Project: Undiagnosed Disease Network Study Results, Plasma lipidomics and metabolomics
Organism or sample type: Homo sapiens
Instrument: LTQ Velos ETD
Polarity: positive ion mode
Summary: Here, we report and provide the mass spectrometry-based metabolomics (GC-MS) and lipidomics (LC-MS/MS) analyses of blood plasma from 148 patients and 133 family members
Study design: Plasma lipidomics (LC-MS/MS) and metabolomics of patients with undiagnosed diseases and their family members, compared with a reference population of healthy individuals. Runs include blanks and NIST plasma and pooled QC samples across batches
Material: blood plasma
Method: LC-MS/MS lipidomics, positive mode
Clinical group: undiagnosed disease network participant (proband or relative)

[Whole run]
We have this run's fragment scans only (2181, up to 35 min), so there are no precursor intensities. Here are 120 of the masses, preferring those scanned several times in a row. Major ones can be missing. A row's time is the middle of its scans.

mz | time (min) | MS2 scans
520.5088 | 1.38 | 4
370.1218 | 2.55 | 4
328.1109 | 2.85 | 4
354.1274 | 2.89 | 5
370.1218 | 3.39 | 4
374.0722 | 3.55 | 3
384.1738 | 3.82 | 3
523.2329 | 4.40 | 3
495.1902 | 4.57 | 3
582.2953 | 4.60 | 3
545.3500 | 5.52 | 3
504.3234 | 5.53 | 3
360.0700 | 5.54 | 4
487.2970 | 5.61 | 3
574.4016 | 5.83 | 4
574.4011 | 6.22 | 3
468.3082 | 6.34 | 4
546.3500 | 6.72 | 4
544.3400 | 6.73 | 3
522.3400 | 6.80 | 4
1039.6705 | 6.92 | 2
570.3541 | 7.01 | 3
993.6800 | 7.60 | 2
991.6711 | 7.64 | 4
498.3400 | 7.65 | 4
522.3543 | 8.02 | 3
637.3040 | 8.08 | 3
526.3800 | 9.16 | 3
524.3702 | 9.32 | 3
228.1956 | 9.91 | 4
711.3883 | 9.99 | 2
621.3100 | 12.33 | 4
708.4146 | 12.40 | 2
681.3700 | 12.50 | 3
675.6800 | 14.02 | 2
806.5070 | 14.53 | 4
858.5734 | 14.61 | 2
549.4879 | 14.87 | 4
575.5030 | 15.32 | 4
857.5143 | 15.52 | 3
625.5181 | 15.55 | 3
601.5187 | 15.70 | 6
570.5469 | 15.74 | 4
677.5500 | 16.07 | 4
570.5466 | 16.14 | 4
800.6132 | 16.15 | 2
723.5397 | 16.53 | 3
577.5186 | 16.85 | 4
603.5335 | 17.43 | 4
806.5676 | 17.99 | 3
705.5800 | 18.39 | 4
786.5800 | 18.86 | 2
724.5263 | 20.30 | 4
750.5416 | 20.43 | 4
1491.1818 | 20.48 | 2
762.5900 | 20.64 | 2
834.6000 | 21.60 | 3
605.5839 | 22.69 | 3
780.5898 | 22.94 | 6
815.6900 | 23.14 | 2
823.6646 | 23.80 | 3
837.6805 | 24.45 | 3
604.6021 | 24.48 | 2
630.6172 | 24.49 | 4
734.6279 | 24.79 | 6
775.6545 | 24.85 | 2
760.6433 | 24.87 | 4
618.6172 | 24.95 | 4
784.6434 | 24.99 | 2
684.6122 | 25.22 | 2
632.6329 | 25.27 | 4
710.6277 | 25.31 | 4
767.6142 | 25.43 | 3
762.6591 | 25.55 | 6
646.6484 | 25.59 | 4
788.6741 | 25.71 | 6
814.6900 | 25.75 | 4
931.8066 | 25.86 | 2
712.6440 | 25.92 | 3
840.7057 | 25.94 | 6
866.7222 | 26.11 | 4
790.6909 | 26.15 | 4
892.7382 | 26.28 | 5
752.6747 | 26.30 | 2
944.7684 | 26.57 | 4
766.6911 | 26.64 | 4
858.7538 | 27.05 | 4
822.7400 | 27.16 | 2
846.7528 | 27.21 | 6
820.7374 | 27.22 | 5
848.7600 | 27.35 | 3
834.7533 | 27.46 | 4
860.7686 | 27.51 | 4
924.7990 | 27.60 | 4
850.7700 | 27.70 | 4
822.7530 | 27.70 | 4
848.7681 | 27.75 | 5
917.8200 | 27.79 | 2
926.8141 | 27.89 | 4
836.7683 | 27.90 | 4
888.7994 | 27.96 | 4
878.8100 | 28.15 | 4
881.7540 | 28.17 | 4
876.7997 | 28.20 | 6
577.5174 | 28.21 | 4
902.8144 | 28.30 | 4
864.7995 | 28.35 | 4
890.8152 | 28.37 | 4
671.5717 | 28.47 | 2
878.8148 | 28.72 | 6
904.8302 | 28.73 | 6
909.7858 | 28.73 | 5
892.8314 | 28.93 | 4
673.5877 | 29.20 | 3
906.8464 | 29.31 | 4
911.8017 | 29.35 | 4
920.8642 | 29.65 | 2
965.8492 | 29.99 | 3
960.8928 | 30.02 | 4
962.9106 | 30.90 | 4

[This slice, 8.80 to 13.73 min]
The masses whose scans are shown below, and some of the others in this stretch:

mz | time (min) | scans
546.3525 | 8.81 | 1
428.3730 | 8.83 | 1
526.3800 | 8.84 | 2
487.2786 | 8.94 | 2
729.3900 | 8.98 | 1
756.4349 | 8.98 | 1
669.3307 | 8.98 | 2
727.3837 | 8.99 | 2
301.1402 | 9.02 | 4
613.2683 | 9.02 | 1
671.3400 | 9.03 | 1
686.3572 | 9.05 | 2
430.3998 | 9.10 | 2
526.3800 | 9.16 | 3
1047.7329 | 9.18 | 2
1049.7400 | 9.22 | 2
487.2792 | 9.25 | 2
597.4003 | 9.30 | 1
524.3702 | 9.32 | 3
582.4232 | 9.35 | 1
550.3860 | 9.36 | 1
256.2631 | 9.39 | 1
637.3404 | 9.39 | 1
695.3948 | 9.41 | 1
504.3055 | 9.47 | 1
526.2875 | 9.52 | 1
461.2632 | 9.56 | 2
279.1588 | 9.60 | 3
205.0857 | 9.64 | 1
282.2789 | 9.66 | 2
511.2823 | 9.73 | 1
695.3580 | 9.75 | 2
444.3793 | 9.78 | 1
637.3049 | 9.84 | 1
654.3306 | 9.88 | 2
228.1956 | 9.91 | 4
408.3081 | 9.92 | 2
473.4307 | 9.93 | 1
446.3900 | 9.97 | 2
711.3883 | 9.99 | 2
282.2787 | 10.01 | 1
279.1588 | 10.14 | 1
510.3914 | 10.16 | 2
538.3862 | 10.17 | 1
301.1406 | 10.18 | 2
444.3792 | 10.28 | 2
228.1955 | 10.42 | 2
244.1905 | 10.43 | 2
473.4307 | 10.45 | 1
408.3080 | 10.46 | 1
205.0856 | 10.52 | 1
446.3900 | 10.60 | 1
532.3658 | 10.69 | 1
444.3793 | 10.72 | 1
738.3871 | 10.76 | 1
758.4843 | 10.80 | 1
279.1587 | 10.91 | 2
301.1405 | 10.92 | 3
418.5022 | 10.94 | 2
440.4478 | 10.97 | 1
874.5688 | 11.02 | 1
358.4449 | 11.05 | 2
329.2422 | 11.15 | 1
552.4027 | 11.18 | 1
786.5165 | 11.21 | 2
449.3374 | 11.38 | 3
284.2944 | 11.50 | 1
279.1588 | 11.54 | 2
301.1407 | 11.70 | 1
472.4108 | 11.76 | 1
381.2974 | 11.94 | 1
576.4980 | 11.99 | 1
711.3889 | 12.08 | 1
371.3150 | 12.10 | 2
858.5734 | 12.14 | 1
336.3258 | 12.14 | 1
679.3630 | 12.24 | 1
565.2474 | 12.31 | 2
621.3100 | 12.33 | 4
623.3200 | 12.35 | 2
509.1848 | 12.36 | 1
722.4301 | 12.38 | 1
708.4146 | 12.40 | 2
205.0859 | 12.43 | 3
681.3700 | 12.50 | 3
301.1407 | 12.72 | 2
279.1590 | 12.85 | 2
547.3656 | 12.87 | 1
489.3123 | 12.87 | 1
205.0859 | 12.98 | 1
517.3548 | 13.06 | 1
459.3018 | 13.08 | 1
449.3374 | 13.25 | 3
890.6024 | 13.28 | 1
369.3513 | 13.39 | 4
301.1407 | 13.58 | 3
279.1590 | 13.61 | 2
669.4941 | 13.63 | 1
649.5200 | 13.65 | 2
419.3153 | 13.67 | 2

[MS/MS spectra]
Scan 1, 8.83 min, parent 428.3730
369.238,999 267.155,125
Tentative composition C25H50NO4+. Some main peaks are unassigned, so the spectrum may be mixed.

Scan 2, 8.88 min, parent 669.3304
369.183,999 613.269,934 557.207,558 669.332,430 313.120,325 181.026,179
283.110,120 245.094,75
Losses from the precursor: C4H8 to 613.269. Candidate ion formulas, none certain: C41H46N2NaO5+ 0.12. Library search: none.

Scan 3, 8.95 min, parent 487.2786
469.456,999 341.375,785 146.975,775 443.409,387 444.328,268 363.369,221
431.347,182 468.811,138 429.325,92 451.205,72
Tentative composition C23H45NaO7P+. A better scan would help confirm this. Some main peaks are unassigned, so the spectrum may be mixed.

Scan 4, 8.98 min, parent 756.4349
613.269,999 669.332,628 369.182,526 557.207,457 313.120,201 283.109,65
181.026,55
Candidate ion formulas, none certain: C39H68NO9P2+ 0.32. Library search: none.

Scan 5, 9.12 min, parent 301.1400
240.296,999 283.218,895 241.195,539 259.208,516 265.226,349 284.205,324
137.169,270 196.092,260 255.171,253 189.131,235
Tentative composition C16H22NaO4+. A better scan would help confirm this. Some main peaks are unassigned, so the spectrum may be mixed.

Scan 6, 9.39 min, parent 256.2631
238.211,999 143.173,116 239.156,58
Tentative composition C16H34NO+. Some main peaks are unassigned, so the spectrum may be mixed.

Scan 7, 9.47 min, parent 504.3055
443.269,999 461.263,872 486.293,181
Ion formula C23H48NNaO7P+; adduct and structure open. A better scan would help confirm this.

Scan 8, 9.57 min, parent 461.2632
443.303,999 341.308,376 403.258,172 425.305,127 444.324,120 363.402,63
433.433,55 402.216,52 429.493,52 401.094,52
Ion formula C21H43NaO7P+; adduct and structure open. A better scan would help confirm this. Some main peaks are unassigned, so the spectrum may be mixed.

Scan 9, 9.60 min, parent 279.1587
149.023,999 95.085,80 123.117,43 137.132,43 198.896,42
Tentatively Dibutyl phthalate, CCCCOC(=O)c1ccccc1C(=O)OCCCC or a related isomer (C16H22O4, [M+H]+). Likely class: Benzene and substituted derivatives.
Peak formulas, by exact mass:
95.085 C7H11+
123.117 C9H15+
137.132 C10H17+
149.023 C8H5O3+

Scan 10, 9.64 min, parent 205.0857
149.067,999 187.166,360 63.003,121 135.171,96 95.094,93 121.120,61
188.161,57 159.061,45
Tentative composition C12H13O3+. A better scan would help confirm this. Some main peaks are unassigned, so the spectrum may be mixed.

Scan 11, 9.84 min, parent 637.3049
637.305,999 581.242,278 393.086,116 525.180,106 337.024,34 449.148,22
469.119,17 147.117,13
Losses from the precursor: C4H8 to 581.242. Candidate ion formulas, none certain: C29H49O15+ 0.88. If right, neutral C29H48O15, [M+H]+. Under C29H49O15+: fragments: 581.242 C25H41O15+, 525.180 C21H33O15+, 469.119 C17H25O15+, 449.148 C15H29O15+, 393.086 C11H21O15+, 147.117 C11H15+. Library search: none.

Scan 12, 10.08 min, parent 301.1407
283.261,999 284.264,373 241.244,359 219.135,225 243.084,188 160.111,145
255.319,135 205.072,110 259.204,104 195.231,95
Tentative composition C16H22NaO4+. A better scan would help confirm this. Some main peaks are unassigned, so the spectrum may be mixed.

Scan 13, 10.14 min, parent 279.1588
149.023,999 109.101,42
Likely formula C16H22O4 ([M+H]+, ion C16H23O4+). Likely class: Benzene and substituted derivatives.
Peak formulas, by exact mass:
109.101 C8H13+
149.023 C8H5O3+

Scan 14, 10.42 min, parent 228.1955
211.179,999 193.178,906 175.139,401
Tentative composition C13H26NO2+. A better scan would help confirm this. Some main peaks are unassigned, so the spectrum may be mixed.

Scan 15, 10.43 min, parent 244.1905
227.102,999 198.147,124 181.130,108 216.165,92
Ion formula C13H26NO3+; adduct and structure open. A better scan would help confirm this. Some main peaks are unassigned, so the spectrum may be mixed.

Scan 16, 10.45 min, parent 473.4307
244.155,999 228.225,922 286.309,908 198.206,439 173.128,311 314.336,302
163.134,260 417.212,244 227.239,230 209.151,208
Tentative composition C27H57N2O4+.

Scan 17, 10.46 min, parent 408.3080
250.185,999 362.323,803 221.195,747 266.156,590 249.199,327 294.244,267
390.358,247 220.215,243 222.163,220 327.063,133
Tentative composition C24H42NO4+. A better scan would help confirm this. Some main peaks are unassigned, so the spectrum may be mixed.

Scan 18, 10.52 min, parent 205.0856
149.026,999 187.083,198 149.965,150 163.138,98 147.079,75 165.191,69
Tentative composition C12H13O3+. Some main peaks are unassigned, so the spectrum may be mixed.

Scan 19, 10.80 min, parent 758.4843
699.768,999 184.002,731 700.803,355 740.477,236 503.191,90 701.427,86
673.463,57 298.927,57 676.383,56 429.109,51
Tentative composition C44H64N5O6+. Another ion of the same compound would help confirm this.

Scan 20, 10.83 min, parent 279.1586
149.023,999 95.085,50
Tentatively Dibutyl phthalate, CCCCOC(=O)c1ccccc1C(=O)OCCCC or a related isomer (C16H22O4, [M+H]+). Likely class: Benzene and substituted derivatives.
Peak formulas, by exact mass:
95.085 C7H11+
149.023 C8H5O3+

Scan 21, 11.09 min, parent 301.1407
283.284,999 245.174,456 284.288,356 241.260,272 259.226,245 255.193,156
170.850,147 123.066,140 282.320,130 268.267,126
Ion formula C16H22NaO4+; adduct and structure open. Another ion of the same compound would help confirm this. Some main peaks are unassigned, so the spectrum may be mixed.

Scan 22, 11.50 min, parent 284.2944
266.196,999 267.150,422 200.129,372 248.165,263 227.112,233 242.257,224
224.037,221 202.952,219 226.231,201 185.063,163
Tentative composition C18H38NO+.

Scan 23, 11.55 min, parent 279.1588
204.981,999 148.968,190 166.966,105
Tentative composition C16H23O4+. Some main peaks are unassigned, so the spectrum may be mixed.

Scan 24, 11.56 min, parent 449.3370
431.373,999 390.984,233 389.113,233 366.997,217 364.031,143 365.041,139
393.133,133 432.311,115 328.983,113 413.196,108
Tentative composition C26H45N2O4+. A better scan would help confirm this. Some main peaks are unassigned, so the spectrum may be mixed.

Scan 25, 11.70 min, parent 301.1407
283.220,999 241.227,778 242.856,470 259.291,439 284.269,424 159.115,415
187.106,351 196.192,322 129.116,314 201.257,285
Tentative composition C16H22NaO4+. A better scan would help confirm this. Some main peaks are unassigned, so the spectrum may be mixed.

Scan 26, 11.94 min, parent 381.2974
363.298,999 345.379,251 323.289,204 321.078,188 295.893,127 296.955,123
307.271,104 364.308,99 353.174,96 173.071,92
Tentative composition C21H42NaO4+. Another ion of the same compound would help confirm this. Some main peaks are unassigned, so the spectrum may be mixed.

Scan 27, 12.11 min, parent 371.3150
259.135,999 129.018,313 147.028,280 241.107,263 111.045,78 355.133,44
Tentative composition C22H43O4+. Some main peaks are unassigned, so the spectrum may be mixed.

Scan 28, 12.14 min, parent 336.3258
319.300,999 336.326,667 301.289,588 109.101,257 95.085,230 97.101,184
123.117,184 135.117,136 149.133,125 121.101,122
Ion formula C22H42NO+; adduct and structure open.
Peak formulas, by exact mass:
95.085 C7H11+
97.101 C7H13+
109.101 C8H13+
121.101 C9H13+
123.117 C9H15+
135.117 C10H15+
149.133 C11H17+
301.289 C22H37+ (H2O + NH3 lost)
319.300 C22H39O+ (NH3 lost)
336.326 C22H42NO+ (precursor)

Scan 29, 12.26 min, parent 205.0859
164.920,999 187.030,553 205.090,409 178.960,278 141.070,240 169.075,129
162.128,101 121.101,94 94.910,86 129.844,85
Tentative composition C12H13O3+. A better scan would help confirm this.

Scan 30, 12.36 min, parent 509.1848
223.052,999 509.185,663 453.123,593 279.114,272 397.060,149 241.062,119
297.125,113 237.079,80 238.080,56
Reads as metal adduct ion.

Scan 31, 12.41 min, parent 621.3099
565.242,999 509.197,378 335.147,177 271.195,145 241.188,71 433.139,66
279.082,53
Ion formula C33H51O7P2+; adduct and structure open. A better scan would help confirm this.

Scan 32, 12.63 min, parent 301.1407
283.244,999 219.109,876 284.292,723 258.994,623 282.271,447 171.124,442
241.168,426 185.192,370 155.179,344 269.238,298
Tentative composition C16H22NaO4+. A better scan would help confirm this. Some main peaks are unassigned, so the spectrum may be mixed.

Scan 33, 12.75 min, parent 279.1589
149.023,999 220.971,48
Likely formula C16H22O4 ([M+H]+, ion C16H23O4+). Likely class: Benzene and substituted derivatives.
Peak formulas, by exact mass:
149.023 C8H5O3+

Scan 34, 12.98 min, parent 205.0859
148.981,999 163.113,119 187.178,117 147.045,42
Tentative composition C12H13O3+. A better scan would help confirm this. Some main peaks are unassigned, so the spectrum may be mixed.

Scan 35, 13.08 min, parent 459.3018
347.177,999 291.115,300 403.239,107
Tentative composition C28H44O3P+. Likely class: Benzene and substituted derivatives.
Ranked candidates for C28H43O3P [M+H]+:
bis(2,4-ditert-butylphenyl) hydrogen phosphite, CC(C)(C)c1ccc(OP(O)Oc2ccc(C(C)(C)C)cc2C(C)(C)C)c(C(C)(C)C)c1 45%
not listed 55%
Peak formulas, by exact mass:
291.115 C16H20O3P+
347.177 C20H28O3P+
403.239 C24H36O3P+ (C4H8 lost)

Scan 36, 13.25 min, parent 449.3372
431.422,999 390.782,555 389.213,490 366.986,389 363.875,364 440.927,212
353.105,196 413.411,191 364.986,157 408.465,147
Tentative composition C26H45N2O4+. A better scan would help confirm this. Some main peaks are unassigned, so the spectrum may be mixed.

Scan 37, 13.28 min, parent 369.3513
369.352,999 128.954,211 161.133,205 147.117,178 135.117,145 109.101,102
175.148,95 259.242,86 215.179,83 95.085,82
[M+H-H2O]+ of C27H46O; best candidate, uncertain: Cholesterol, CC(C)CCCC(C)C1CCC2C3CC=C4CC(O)CCC4(C)C3CCC12C. Likely class: Steroids and steroid derivatives.
Ranked candidates for C27H46O [M+H-H2O]+:
Cholesterol, CC(C)CCCC(C)C1CCC2C3CC=C4CC(O)CCC4(C)C3CCC12C 61%
not listed 39%
Peak formulas, by exact mass:
95.085 C7H11+
109.101 C8H13+
135.117 C10H15+
147.117 C11H15+
161.133 C12H17+
175.148 C13H19+
215.179 C16H23+
259.242 C19H31+
369.352 C27H45+ (precursor)

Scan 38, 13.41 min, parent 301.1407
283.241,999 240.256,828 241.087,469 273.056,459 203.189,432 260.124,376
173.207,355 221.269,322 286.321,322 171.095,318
Ion formula C16H22NaO4+; adduct and structure open. Another ion of the same compound would help confirm this. Some main peaks are unassigned, so the spectrum may be mixed.

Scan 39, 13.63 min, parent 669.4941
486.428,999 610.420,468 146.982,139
Tentatively the lipid SM 30:1;O2 (C35H71N2O6P, [M+Na]+).
Peak formulas, by exact mass:
146.982 C2H5NaO4P+
610.420 C32H62NNaO6P+ (C3H9N lost)

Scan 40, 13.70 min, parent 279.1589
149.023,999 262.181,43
Likely formula C16H22O4 ([M+H]+, ion C16H23O4+). Likely class: Benzene and substituted derivatives.
Peak formulas, by exact mass:
149.023 C8H5O3+

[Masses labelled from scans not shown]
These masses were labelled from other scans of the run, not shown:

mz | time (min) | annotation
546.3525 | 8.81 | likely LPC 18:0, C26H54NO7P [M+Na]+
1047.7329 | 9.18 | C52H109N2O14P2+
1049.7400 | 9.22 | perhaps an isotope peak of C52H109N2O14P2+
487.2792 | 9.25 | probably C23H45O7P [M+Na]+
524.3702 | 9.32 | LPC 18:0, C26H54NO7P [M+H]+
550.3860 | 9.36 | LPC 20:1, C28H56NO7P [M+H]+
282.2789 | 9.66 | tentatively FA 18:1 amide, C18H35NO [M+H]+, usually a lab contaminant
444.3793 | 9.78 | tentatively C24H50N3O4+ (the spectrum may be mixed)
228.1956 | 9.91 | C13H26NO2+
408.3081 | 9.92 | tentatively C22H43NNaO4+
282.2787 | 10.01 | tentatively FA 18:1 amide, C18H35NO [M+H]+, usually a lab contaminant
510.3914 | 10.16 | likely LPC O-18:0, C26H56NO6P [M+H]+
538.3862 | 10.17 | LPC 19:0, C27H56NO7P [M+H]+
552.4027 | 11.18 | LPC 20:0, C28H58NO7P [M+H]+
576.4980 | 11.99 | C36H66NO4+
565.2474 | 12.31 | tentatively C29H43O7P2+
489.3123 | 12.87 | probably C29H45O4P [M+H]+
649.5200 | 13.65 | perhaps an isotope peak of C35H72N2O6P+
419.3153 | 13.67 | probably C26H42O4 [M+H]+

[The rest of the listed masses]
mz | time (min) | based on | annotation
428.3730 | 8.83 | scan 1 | tentatively C25H50NO4+ (the spectrum may be mixed)
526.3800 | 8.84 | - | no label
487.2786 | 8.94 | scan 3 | tentatively C23H45NaO7P+ (the spectrum may be mixed)
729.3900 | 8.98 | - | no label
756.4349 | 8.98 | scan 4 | no label
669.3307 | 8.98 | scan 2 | no label
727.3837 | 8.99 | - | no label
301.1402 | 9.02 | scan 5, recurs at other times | tentatively C16H22NaO4+ (the spectrum may be mixed) (perhaps background, or a peak's tail)
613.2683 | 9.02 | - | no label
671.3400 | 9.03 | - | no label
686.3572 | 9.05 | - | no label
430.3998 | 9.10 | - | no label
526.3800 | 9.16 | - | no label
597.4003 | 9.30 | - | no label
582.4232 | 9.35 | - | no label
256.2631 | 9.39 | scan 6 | tentatively C16H34NO+ (the spectrum may be mixed)
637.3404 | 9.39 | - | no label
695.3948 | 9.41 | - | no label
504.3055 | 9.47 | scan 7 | probably C23H48NNaO7P+
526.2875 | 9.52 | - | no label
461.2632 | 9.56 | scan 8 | probably C21H43NaO7P+ (the spectrum may be mixed)
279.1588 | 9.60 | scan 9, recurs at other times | tentatively Dibutyl phthalate or an isomer, C16H22O4 [M+H]+, usually a lab contaminant (perhaps background, or a peak's tail)
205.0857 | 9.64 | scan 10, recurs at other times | tentatively C12H13O3+ (the spectrum may be mixed) (perhaps background, or a peak's tail)
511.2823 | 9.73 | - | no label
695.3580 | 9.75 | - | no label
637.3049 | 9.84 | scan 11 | no label
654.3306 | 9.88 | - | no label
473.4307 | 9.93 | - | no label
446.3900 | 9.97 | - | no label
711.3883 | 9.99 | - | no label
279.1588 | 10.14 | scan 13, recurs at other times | probably C16H22O4 [M+H]+ (perhaps background, or a peak's tail)
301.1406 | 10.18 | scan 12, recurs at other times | tentatively C16H22NaO4+ (the spectrum may be mixed) (perhaps background, or a peak's tail)
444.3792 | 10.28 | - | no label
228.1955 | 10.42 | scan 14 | tentatively C13H26NO2+ (the spectrum may be mixed)
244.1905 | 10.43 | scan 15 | probably C13H26NO3+ (the spectrum may be mixed)
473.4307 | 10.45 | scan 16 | tentatively C27H57N2O4+
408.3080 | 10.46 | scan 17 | tentatively C24H42NO4+ (the spectrum may be mixed)
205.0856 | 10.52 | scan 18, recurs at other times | tentatively C12H13O3+ (the spectrum may be mixed) (perhaps background, or a peak's tail)
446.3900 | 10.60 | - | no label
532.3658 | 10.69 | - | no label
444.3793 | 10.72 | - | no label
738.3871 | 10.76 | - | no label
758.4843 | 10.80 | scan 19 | tentatively C44H64N5O6+
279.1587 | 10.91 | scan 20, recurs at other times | tentatively Dibutyl phthalate or an isomer, C16H22O4 [M+H]+, usually a lab contaminant (perhaps background, or a peak's tail)
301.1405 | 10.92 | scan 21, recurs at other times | probably C16H22NaO4+ (the spectrum may be mixed) (perhaps background, or a peak's tail)
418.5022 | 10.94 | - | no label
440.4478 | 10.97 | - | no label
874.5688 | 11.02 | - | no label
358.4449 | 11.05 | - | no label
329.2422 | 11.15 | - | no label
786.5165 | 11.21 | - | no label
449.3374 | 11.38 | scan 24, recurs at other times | tentatively C26H45N2O4+ (the spectrum may be mixed) (perhaps background, or a peak's tail)
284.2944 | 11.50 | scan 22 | tentatively C18H38NO+
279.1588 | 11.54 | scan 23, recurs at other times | tentatively C16H23O4+ (the spectrum may be mixed) (perhaps background, or a peak's tail)
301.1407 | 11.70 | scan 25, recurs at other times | tentatively C16H22NaO4+ (the spectrum may be mixed) (perhaps background, or a peak's tail)
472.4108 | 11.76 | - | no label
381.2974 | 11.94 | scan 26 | tentatively C21H42NaO4+ (the spectrum may be mixed)
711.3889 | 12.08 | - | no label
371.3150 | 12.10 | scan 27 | tentatively C22H43O4+ (the spectrum may be mixed)
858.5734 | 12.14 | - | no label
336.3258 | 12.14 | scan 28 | C22H42NO+
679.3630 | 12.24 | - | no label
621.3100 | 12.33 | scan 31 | probably C33H51O7P2+
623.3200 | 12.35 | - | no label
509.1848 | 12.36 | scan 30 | probably a metal adduct ion
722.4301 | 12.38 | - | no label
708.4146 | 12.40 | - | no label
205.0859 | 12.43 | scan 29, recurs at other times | tentatively C12H13O3+ (perhaps background, or a peak's tail)
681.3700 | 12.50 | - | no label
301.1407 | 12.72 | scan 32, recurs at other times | tentatively C16H22NaO4+ (the spectrum may be mixed) (perhaps background, or a peak's tail)
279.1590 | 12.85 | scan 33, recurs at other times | probably C16H22O4 [M+H]+ (perhaps background, or a peak's tail)
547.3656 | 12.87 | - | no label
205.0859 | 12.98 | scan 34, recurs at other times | tentatively C12H13O3+ (the spectrum may be mixed) (perhaps background, or a peak's tail)
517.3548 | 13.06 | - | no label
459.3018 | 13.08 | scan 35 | tentatively C28H44O3P+
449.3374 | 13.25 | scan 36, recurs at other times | tentatively C26H45N2O4+ (the spectrum may be mixed) (perhaps background, or a peak's tail)
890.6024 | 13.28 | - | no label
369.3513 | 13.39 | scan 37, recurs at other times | tentatively Cholesterol, C27H46O [M+H-H2O]+ (perhaps background, or a peak's tail)
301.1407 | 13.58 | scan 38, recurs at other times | probably C16H22NaO4+ (the spectrum may be mixed) (perhaps background, or a peak's tail)
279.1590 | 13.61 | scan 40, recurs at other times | probably C16H22O4 [M+H]+ (perhaps background, or a peak's tail)
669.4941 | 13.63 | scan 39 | tentatively SM 30:1;O2, C35H71N2O6P [M+Na]+